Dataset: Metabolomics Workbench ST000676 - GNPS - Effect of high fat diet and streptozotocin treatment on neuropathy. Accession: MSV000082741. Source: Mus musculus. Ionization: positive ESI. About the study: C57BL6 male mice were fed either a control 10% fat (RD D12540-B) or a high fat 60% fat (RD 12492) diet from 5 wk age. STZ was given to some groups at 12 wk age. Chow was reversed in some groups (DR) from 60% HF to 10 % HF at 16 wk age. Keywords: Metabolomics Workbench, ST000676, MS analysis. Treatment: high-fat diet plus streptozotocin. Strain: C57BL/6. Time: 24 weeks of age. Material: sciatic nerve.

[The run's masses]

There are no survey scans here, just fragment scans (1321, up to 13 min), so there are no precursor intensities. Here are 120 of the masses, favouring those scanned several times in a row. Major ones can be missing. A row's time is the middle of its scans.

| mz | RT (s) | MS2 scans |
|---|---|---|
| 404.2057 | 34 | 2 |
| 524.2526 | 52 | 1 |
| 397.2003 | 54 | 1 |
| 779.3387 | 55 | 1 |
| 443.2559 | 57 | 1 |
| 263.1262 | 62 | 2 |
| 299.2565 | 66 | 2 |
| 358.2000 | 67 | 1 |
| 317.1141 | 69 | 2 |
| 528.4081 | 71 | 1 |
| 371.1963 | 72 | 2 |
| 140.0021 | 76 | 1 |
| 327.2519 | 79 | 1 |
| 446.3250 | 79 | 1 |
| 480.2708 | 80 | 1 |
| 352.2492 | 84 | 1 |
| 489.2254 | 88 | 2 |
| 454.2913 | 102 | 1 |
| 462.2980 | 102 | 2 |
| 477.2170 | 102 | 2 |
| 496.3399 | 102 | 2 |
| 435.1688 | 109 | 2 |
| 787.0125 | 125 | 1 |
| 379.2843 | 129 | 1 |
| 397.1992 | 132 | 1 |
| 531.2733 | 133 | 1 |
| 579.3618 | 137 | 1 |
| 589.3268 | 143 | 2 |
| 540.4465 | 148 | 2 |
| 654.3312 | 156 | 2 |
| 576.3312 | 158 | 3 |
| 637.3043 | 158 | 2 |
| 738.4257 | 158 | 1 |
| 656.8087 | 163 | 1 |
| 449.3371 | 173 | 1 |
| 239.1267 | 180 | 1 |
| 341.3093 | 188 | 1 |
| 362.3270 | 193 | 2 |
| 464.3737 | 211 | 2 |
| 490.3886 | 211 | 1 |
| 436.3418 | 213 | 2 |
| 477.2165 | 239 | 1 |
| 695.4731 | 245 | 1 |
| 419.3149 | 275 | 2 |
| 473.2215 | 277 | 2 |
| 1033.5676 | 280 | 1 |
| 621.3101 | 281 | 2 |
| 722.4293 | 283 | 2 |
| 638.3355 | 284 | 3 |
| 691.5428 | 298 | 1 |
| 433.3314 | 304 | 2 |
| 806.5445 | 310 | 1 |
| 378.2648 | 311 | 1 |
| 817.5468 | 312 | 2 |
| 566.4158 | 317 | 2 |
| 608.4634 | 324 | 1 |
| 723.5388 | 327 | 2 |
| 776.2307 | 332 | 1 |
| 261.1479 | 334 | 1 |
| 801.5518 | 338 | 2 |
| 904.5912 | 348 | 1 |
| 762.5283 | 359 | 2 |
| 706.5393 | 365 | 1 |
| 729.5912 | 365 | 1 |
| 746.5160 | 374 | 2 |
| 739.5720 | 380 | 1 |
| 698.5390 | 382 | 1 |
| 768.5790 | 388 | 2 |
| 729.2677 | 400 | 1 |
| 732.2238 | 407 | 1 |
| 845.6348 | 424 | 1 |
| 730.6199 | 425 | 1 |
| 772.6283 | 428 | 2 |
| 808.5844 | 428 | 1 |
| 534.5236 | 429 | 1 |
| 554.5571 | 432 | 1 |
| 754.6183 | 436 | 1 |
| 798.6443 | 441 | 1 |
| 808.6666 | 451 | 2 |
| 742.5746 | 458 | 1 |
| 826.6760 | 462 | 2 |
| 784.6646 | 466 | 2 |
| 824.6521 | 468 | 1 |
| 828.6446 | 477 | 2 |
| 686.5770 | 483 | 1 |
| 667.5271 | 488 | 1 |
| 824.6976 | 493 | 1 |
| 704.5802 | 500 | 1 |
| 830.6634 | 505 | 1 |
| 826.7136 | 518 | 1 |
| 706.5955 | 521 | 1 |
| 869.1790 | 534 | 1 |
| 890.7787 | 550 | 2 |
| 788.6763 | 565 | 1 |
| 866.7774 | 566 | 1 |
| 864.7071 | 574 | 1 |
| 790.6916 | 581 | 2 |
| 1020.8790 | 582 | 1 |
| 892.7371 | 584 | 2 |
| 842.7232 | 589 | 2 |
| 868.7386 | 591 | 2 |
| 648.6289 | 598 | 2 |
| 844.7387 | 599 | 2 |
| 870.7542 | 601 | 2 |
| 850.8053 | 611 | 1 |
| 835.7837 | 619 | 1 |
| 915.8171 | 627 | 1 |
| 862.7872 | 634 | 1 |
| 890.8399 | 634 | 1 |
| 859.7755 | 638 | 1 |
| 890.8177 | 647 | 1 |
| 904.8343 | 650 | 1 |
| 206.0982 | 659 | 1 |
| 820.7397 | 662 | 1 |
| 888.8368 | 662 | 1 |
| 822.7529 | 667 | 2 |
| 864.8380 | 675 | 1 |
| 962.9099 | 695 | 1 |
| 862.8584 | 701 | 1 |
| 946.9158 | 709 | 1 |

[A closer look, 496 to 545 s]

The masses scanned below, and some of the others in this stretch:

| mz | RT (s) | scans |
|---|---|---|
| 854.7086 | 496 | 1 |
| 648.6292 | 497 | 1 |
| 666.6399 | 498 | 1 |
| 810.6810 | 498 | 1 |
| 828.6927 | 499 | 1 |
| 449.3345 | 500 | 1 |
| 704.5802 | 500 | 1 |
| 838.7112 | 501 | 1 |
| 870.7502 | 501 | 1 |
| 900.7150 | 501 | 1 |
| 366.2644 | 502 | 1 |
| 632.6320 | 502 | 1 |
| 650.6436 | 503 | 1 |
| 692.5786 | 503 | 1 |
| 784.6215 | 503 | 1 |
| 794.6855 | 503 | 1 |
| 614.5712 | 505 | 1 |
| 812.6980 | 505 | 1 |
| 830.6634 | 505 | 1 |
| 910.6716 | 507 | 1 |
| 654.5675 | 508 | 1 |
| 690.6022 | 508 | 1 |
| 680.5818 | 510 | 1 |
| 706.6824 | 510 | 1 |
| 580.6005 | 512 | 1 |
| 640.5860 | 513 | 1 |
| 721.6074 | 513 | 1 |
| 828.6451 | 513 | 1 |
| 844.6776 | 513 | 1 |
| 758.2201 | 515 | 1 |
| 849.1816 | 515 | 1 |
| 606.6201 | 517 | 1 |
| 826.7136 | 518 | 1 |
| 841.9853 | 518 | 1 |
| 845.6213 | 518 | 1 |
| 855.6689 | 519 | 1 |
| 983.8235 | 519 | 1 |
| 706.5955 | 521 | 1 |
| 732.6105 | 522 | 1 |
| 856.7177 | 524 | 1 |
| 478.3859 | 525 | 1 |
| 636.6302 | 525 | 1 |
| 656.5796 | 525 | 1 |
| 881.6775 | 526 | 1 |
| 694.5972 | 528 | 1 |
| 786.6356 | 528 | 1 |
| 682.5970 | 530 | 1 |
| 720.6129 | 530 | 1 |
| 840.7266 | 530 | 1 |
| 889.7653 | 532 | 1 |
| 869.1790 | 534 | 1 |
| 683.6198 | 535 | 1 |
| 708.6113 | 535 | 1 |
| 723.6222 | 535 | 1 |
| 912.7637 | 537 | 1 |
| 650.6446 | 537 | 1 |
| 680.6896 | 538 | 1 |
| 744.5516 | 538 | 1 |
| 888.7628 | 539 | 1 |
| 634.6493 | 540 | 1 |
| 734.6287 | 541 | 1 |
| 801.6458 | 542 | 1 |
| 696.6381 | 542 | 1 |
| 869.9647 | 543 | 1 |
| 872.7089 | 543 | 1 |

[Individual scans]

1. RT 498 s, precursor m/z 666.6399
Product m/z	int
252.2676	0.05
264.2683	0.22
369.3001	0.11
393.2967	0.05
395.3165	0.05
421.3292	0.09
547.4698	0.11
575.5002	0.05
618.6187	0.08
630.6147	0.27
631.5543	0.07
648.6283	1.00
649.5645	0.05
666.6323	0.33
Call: Lipid Cer 42:1;O3 (C42H83NO4, [M+H]+); chains and positions are not fixed.
Assigned peaks: 666.6323 C42H84NO4+ (precursor) | 648.6283 C42H82NO3+ (H2O lost) | 630.6147 C42H80NO2+ (2 H2O lost) | 618.6187 C41H80NO2+ (CH4O2 lost) | 369.3001 C22H41O4+ | 264.2683 C18H34N+ | 252.2676 C17H34N+

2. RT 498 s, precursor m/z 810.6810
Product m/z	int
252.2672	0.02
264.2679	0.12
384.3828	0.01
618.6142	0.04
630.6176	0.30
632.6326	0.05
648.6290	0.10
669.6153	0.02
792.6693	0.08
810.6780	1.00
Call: Level 3: HexCer 18:1;O2/24:1 | C48H91NO8 | [M+H]+. Double-bond positions are not determined.
Assigned peaks: 810.6780 C48H92NO8+ (precursor) | 792.6693 C48H90NO7+ (H2O lost) | 669.6153 C45H81O3+ | 648.6290 C42H82NO3+ | 632.6326 C42H82NO2+ | 630.6176 C42H80NO2+ | 618.6142 C41H80NO2+ | 384.3828 C24H50NO2+ | 264.2679 C18H34N+ | 252.2672 C17H34N+

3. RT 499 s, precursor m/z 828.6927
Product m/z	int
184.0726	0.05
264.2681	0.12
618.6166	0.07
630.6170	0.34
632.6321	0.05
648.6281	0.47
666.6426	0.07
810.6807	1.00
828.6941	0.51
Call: Ion C48H94NO9+, likely [M+H]+ of C48H93NO9; structure open. Likely class: Sphingolipids.
Assigned peaks: 828.6941 C48H94NO9+ (precursor) | 810.6807 C48H92NO8+ (H2O lost) | 648.6281 C42H82NO3+ | 632.6321 C42H82NO2+ | 630.6170 C42H80NO2+ | 618.6166 C41H80NO2+ | 264.2681 C18H34N+

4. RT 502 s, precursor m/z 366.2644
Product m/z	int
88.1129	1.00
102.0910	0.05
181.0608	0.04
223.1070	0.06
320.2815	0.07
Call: Ion formula probably C21H36NO4+. A better scan would help confirm this.
Assigned peaks: 102.0910 C5H12NO+ | 88.1129 C5H14N+

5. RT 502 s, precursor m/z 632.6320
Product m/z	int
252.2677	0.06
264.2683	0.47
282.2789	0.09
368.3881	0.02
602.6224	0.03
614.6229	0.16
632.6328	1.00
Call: Ion formula C42H82NO2+; adduct and structure open.
Assigned peaks: 632.6328 C42H82NO2+ (precursor) | 614.6229 C42H80NO+ (H2O lost) | 602.6224 C41H80NO+ (CH2O lost) | 368.3881 C24H50NO+ | 282.2789 C18H36NO+ | 264.2683 C18H34N+ | 252.2677 C17H34N+

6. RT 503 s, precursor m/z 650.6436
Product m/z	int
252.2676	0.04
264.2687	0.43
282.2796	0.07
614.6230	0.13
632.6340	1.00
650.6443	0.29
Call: Lipid: Cer 18:1;O2/24:0 (C42H83NO3, [M+H]+). Double-bond positions are not determined.
Assigned peaks: 650.6443 C42H84NO3+ (precursor) | 632.6340 C42H82NO2+ (H2O lost) | 614.6230 C42H80NO+ (2 H2O lost) | 282.2796 C18H36NO+ | 264.2687 C18H34N+ | 252.2676 C17H34N+

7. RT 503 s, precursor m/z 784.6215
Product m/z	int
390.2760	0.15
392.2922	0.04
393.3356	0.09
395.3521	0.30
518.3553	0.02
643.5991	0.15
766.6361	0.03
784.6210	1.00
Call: Ion C45H87NO7P+, likely [M+H]+ of C45H86NO7P; structure open.
Assigned peaks: 784.6210 C45H87NO7P+ (precursor) | 643.5991 C43H79O3+ | 395.3521 C25H47O3+ | 393.3356 C25H45O3+

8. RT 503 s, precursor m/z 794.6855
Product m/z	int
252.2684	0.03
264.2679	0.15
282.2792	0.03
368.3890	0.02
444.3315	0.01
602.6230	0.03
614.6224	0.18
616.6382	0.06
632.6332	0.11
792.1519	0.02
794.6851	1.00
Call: Ion C48H92NO7+, likely [M+H-H2O]+ of C48H93NO8; structure open. Likely class: Sphingolipids.
Assigned peaks: 794.6851 C48H92NO7+ (precursor) | 632.6332 C42H82NO2+ | 616.6382 C42H82NO+ | 614.6224 C42H80NO+ | 602.6230 C41H80NO+ | 444.3315 C24H46NO6+ | 368.3890 C24H50NO+ | 282.2792 C18H36NO+ | 264.2679 C18H34N+ | 252.2684 C17H34N+

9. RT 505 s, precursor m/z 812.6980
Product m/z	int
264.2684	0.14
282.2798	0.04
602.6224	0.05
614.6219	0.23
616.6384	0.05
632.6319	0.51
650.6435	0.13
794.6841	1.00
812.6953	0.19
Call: Appears at about the same time as scan 8, and the two masses fit one molecule, C48H93NO8, as [M+H-H2O]+ there and [M+H]+ here. That would make the ion C48H94NO8+.
Assigned peaks: 812.6953 C48H94NO8+ (precursor) | 794.6841 C48H92NO7+ (H2O lost) | 650.6435 C42H84NO3+ | 632.6319 C42H82NO2+ | 616.6384 C42H82NO+ | 614.6219 C42H80NO+ | 602.6224 C41H80NO+ | 282.2798 C18H36NO+ | 264.2684 C18H34N+

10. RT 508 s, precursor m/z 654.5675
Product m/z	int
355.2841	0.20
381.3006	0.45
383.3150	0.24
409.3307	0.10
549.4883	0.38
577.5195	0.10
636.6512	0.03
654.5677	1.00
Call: Ion C39H76NO6+, likely [M+NH4]+ of C39H72O6; structure open. Likely class: Glycerolipids.
Assigned peaks: 654.5677 C39H76NO6+ (precursor) | 577.5195 C37H69O4+ (C2H7NO2 lost) | 549.4883 C35H65O4+ | 409.3307 C25H45O4+ | 383.3150 C23H43O4+ | 381.3006 C23H41O4+ | 355.2841 C21H39O4+

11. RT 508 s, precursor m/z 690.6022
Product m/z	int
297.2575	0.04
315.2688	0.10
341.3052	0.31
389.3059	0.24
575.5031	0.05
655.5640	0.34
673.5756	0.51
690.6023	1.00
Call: Level 3: DG 18:0_22:4 | C43H76O5 | [M+NH4]+.
Assigned peaks: 690.6023 C43H80NO5+ (precursor) | 673.5756 C43H77O5+ (NH3 lost) | 655.5640 C43H75O4+ (H2O + NH3 lost) | 575.5031 C37H67O4+ | 389.3059 C25H41O3+ | 341.3052 C21H41O3+ | 315.2688 C22H35O+ | 297.2575 C22H33+

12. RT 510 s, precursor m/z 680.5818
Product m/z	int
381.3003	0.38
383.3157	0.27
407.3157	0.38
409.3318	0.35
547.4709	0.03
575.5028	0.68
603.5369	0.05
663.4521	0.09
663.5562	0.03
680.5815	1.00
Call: [M+NH4]+ of TG 38:2, C41H74O6 (rule-based lipid annotation). Sum composition; the individual chains are not resolved.
Assigned peaks: 680.5815 C41H78NO6+ (precursor) | 663.5562 C41H75O6+ (NH3 lost) | 603.5369 C39H71O4+ (C2H7NO2 lost) | 575.5028 C37H67O4+ | 547.4709 C35H63O4+ | 409.3318 C25H45O4+ | 407.3157 C25H43O4+ | 383.3157 C23H43O4+ | 381.3003 C23H41O4+

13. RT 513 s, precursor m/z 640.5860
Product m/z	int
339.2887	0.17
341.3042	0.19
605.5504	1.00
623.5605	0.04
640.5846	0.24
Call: Ion C39H78NO5+, likely [M+NH4]+ of C39H74O5; structure open.
Assigned peaks: 640.5846 C39H78NO5+ (precursor) | 623.5605 C39H75O5+ (NH3 lost) | 605.5504 C39H73O4+ (H2O + NH3 lost) | 341.3042 C21H41O3+ | 339.2887 C21H39O3+

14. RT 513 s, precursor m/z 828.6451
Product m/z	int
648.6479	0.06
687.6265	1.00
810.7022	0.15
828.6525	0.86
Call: PE 42:2, C47H90NO8P, [M+H]+; phosphatidylethanolamine by its class-specific fragments.
Assigned peaks: 828.6525 C47H91NO8P+ (precursor) | 687.6265 C45H83O4+

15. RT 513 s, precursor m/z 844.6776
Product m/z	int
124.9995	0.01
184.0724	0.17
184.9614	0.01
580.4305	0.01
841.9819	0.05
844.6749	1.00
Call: PC 40:1, C48H94NO8P, [M+H]+; phosphatidylcholine by its class-specific fragments. Only the total of carbons and double bonds is known.
Assigned peaks: 844.6749 C48H95NO8P+ (precursor) | 580.4305 C30H63NO7P+ | 184.0724 C5H15NO4P+ | 124.9995 C2H6O4P+

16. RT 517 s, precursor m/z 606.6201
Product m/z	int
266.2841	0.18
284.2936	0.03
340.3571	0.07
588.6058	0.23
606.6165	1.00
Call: Ion formula C40H80NO2+; adduct and structure open. Likely class: Sphingolipids.
Assigned peaks: 606.6165 C40H80NO2+ (precursor) | 588.6058 C40H78NO+ (H2O lost) | 340.3571 C22H46NO+ | 284.2936 C18H38NO+ | 266.2841 C18H36N+
Chance of each structure for C40H79NO2 [M+H]+: 43% N-[(E,2S,3R)-3-hydroxyoctadec-4-en-2-yl]docosanamide, CCCCCCCCCCCCCC=CC(O)C(C)NC(=O)CCCCCCCCCCCCCCCCCCCCC | 3% CCCCCCCCCCCCCC=CC(O)CCNC(=O)CCCCCCCCCCCCCCCCCCCCC (in silico) | 3% CCCCCCCCCCCCCC=CCC(CO)NC(=O)CCCCCCCCCCCCCCCCCCCCC (in silico) | 51% other

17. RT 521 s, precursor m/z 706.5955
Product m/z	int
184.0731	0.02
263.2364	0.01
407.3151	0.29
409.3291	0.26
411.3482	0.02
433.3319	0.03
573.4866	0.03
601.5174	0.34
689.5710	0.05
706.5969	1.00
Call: Ion C43H80NO6+, likely [M+NH4]+ of C43H76O6; structure open.
Assigned peaks: 706.5969 C43H80NO6+ (precursor) | 689.5710 C43H77O6+ (NH3 lost) | 601.5174 C39H69O4+ | 573.4866 C37H65O4+ | 433.3319 C27H45O4+ | 411.3482 C25H47O4+ | 409.3291 C25H45O4+ | 407.3151 C25H43O4+ | 263.2364 C18H31O+

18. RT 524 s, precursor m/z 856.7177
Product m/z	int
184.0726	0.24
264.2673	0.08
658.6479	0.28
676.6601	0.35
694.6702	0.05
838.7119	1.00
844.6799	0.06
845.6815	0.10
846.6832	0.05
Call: A weak lead: HexCer 44:1;O3, C50H97NO9, [M+H]+.
Assigned peaks: 838.7119 C50H96NO8+ (H2O lost) | 694.6702 C44H88NO4+ | 676.6601 C44H86NO3+ | 658.6479 C44H84NO2+ | 264.2673 C18H34N+

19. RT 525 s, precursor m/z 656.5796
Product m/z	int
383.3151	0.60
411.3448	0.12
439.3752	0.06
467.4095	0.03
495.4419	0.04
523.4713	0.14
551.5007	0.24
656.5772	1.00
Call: Level 3: TG 36:0 | C39H74O6 | [M+NH4]+. Sum composition; the individual chains are not resolved.
Assigned peaks: 656.5772 C39H78NO6+ (precursor) | 551.5007 C35H67O4+ | 523.4713 C33H63O4+ | 495.4419 C31H59O4+ | 467.4095 C29H55O4+ | 439.3752 C27H51O4+ | 411.3448 C25H47O4+ | 383.3151 C23H43O4+

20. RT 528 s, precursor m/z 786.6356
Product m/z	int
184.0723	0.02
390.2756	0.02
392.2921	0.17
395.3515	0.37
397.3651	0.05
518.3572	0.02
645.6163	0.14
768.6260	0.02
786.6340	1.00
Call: Ion formula C45H89NO7P+; adduct and structure open.
Assigned peaks: 786.6340 C45H89NO7P+ (precursor) | 768.6260 C45H87NO6P+ (H2O lost) | 645.6163 C43H81O3+ | 518.3572 C27H53NO6P+ | 397.3651 C25H49O3+ | 395.3515 C25H47O3+ | 184.0723 C5H15NO4P+

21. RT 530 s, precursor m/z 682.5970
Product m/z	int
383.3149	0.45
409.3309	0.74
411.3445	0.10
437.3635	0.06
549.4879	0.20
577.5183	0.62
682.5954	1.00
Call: [M+NH4]+ of TG 38:1, C41H76O6 (rule-based lipid annotation). Sum composition; the individual chains are not resolved.
Assigned peaks: 682.5954 C41H80NO6+ (precursor) | 577.5183 C37H69O4+ | 549.4879 C35H65O4+ | 437.3635 C27H49O4+ | 411.3445 C25H47O4+ | 409.3309 C25H45O4+ | 383.3149 C23H43O4+

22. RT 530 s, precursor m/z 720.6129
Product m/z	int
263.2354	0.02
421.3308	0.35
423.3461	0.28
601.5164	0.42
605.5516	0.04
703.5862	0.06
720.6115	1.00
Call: Ion C44H82NO6+, likely [M+NH4]+ of C44H78O6; structure open.
Assigned peaks: 720.6115 C44H82NO6+ (precursor) | 703.5862 C44H79O6+ (NH3 lost) | 601.5164 C39H69O4+ | 423.3461 C26H47O4+ | 421.3308 C26H45O4+ | 263.2354 C18H31O+

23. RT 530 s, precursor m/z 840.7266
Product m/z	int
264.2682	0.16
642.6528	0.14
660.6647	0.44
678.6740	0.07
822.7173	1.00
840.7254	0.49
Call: Ion C50H98NO8+, likely [M+H]+ of C50H97NO8; structure open. Likely class: Sphingolipids.
Assigned peaks: 840.7254 C50H98NO8+ (precursor) | 822.7173 C50H96NO7+ (H2O lost) | 678.6740 C44H88NO3+ | 660.6647 C44H86NO2+ | 642.6528 C44H84NO+ | 264.2682 C18H34N+

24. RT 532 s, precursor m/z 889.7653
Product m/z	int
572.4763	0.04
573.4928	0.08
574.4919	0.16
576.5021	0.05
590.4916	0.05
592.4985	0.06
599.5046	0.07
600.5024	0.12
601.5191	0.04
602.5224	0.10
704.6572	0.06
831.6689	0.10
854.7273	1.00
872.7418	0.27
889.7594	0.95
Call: Ion formula probably C55H102NO7+.

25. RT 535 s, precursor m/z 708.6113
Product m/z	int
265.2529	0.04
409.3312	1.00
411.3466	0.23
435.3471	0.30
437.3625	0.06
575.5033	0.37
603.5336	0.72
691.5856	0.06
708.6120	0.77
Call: Lipid: TG 40:2 (C43H78O6, [M+NH4]+).
Assigned peaks: 708.6120 C43H82NO6+ (precursor) | 691.5856 C43H79O6+ (NH3 lost) | 603.5336 C39H71O4+ | 575.5033 C37H67O4+ | 437.3625 C27H49O4+ | 435.3471 C27H47O4+ | 411.3466 C25H47O4+ | 409.3312 C25H45O4+ | 265.2529 C18H33O+

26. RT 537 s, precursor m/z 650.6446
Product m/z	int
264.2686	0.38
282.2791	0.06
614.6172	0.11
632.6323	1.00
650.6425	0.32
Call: ceramide; Cer 18:1;O2/24:0; C42H83NO3; [M+H]+. Double-bond positions are not determined.
Assigned peaks: 650.6425 C42H84NO3+ (precursor) | 632.6323 C42H82NO2+ (H2O lost) | 282.2791 C18H36NO+ | 264.2686 C18H34N+

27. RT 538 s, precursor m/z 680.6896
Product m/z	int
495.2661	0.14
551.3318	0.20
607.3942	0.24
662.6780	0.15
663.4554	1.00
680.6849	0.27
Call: Ion formula C44H90NO3+; adduct and structure open. A better scan would help confirm this. Some main peaks are unassigned, so the spectrum may be mixed.

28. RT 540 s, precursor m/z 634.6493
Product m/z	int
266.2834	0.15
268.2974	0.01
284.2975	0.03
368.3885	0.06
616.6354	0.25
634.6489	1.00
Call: Ion formula C42H84NO2+; adduct and structure open.
Assigned peaks: 634.6489 C42H84NO2+ (precursor) | 616.6354 C42H82NO+ (H2O lost) | 368.3885 C24H50NO+ | 268.2974 C18H38N+ | 266.2834 C18H36N+

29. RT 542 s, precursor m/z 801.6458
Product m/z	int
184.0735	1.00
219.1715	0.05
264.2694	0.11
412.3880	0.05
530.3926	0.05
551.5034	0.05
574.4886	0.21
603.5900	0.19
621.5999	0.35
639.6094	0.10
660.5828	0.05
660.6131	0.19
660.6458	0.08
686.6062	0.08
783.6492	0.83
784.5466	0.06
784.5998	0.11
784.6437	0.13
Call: Ion formula probably C45H90N2O7P+.
Assigned peaks: 686.6062 C44H80NO4+ | 639.6094 C44H79O2+ | 530.3926 C29H57NO5P+ | 264.2694 C18H34N+ | 184.0735 C5H15NO4P+

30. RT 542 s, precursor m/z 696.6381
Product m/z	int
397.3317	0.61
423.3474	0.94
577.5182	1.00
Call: Ion formula probably C43H84NO5+.

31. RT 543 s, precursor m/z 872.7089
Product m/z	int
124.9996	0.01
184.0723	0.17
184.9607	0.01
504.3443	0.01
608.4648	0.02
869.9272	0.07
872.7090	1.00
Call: phosphatidylcholine; PC 42:1; C50H98NO8P; [M+H]+. Sum composition; the individual chains are not resolved.
Assigned peaks: 872.7090 C50H99NO8P+ (precursor) | 608.4648 C32H67NO7P+ | 504.3443 C26H51NO6P+ | 184.0723 C5H15NO4P+ | 124.9996 C2H6O4P+

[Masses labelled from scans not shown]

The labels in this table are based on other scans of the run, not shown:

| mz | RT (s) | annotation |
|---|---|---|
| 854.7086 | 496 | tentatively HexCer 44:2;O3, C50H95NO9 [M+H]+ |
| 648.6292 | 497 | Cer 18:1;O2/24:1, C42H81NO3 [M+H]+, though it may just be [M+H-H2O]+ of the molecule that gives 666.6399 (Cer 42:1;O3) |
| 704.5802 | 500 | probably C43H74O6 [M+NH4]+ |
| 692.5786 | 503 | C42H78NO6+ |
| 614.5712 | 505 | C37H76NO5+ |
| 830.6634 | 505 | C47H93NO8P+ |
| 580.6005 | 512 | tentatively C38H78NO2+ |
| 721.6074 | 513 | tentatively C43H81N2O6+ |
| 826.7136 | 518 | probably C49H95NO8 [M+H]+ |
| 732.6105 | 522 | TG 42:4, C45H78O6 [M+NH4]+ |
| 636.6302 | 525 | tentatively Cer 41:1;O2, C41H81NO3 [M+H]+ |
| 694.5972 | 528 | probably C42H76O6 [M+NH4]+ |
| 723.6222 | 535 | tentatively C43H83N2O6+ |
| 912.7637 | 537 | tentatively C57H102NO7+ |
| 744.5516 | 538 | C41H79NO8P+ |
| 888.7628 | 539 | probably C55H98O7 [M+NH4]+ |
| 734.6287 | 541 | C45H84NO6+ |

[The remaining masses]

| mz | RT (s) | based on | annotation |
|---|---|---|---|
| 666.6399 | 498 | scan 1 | Cer 42:1;O3, C42H83NO4 [M+H]+ |
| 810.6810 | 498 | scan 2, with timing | HexCer 18:1;O2/24:1, C48H91NO8 [M+H]+, though it may just be [M+H-H2O]+ of the molecule that gives 828.6927 (C48H93NO9) |
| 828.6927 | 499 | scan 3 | probably C48H93NO9 [M+H]+ |
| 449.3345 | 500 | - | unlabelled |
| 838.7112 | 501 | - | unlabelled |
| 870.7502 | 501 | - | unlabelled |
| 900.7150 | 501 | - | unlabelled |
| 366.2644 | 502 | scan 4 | tentatively C21H36NO4+ |
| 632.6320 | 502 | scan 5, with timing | probably [M+H-H2O]+ of the molecule that gives 650.6436 (Cer 18:1;O2/24:0) |
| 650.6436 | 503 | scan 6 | Cer 18:1;O2/24:0, C42H83NO3 [M+H]+ |
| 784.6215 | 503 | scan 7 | probably C45H86NO7P [M+H]+ |
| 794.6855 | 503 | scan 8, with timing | probably [M+H-H2O]+ of the molecule that gives 812.6980 (C48H93NO8) |
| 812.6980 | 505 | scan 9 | probably C48H93NO8 [M+H]+ |
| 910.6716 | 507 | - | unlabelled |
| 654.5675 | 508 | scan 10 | probably C39H72O6 [M+NH4]+ |
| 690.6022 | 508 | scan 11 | DG 18:0_22:4, C43H76O5 [M+NH4]+ |
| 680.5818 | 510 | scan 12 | TG 38:2, C41H74O6 [M+NH4]+ |
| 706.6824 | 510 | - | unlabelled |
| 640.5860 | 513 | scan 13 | probably C39H74O5 [M+NH4]+ |
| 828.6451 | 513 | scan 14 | PE 42:2, C47H90NO8P [M+H]+ |
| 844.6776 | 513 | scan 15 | PC 40:1, C48H94NO8P [M+H]+ |
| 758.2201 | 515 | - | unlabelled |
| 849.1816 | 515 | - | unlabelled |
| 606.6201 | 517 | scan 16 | C40H80NO2+ |
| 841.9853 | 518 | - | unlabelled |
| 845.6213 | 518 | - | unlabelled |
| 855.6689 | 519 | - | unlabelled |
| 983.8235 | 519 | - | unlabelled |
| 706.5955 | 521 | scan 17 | probably C43H76O6 [M+NH4]+ |
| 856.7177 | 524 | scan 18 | tentatively HexCer 44:1;O3, C50H97NO9 [M+H]+ |
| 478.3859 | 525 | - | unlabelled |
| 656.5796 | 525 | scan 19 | TG 36:0, C39H74O6 [M+NH4]+ |
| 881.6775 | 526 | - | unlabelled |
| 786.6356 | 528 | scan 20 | C45H89NO7P+ |
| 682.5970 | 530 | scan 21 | TG 38:1, C41H76O6 [M+NH4]+ |
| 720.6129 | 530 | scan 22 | probably C44H78O6 [M+NH4]+ |
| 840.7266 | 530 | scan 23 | probably C50H97NO8 [M+H]+ |
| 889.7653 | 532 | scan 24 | perhaps an isotope peak of C55H102NO7+ |
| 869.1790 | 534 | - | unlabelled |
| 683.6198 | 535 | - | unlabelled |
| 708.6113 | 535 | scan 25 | TG 40:2, C43H78O6 [M+NH4]+ |
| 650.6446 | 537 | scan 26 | Cer 18:1;O2/24:0, C42H83NO3 [M+H]+ |
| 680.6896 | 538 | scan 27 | probably C44H90NO3+ (the spectrum may be mixed) |
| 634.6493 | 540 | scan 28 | C42H84NO2+ |
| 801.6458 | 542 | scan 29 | tentatively C45H90N2O7P+ |
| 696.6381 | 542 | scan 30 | perhaps an isotope peak of C43H84NO5+ |
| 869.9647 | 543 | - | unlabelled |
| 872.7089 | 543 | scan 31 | PC 42:1, C50H98NO8P [M+H]+ |

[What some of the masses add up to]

- At 503 s, 2 masses probably come from one molecule, Cer 18:1;O2/24:0 (C42H83NO3): 650.6436 [M+H]+ and 632.6320 [M+H-H2O]+.
- At 505 s, 2 masses probably come from one molecule, C48H93NO8: 812.6980 [M+H]+ and 794.6855 [M+H-H2O]+.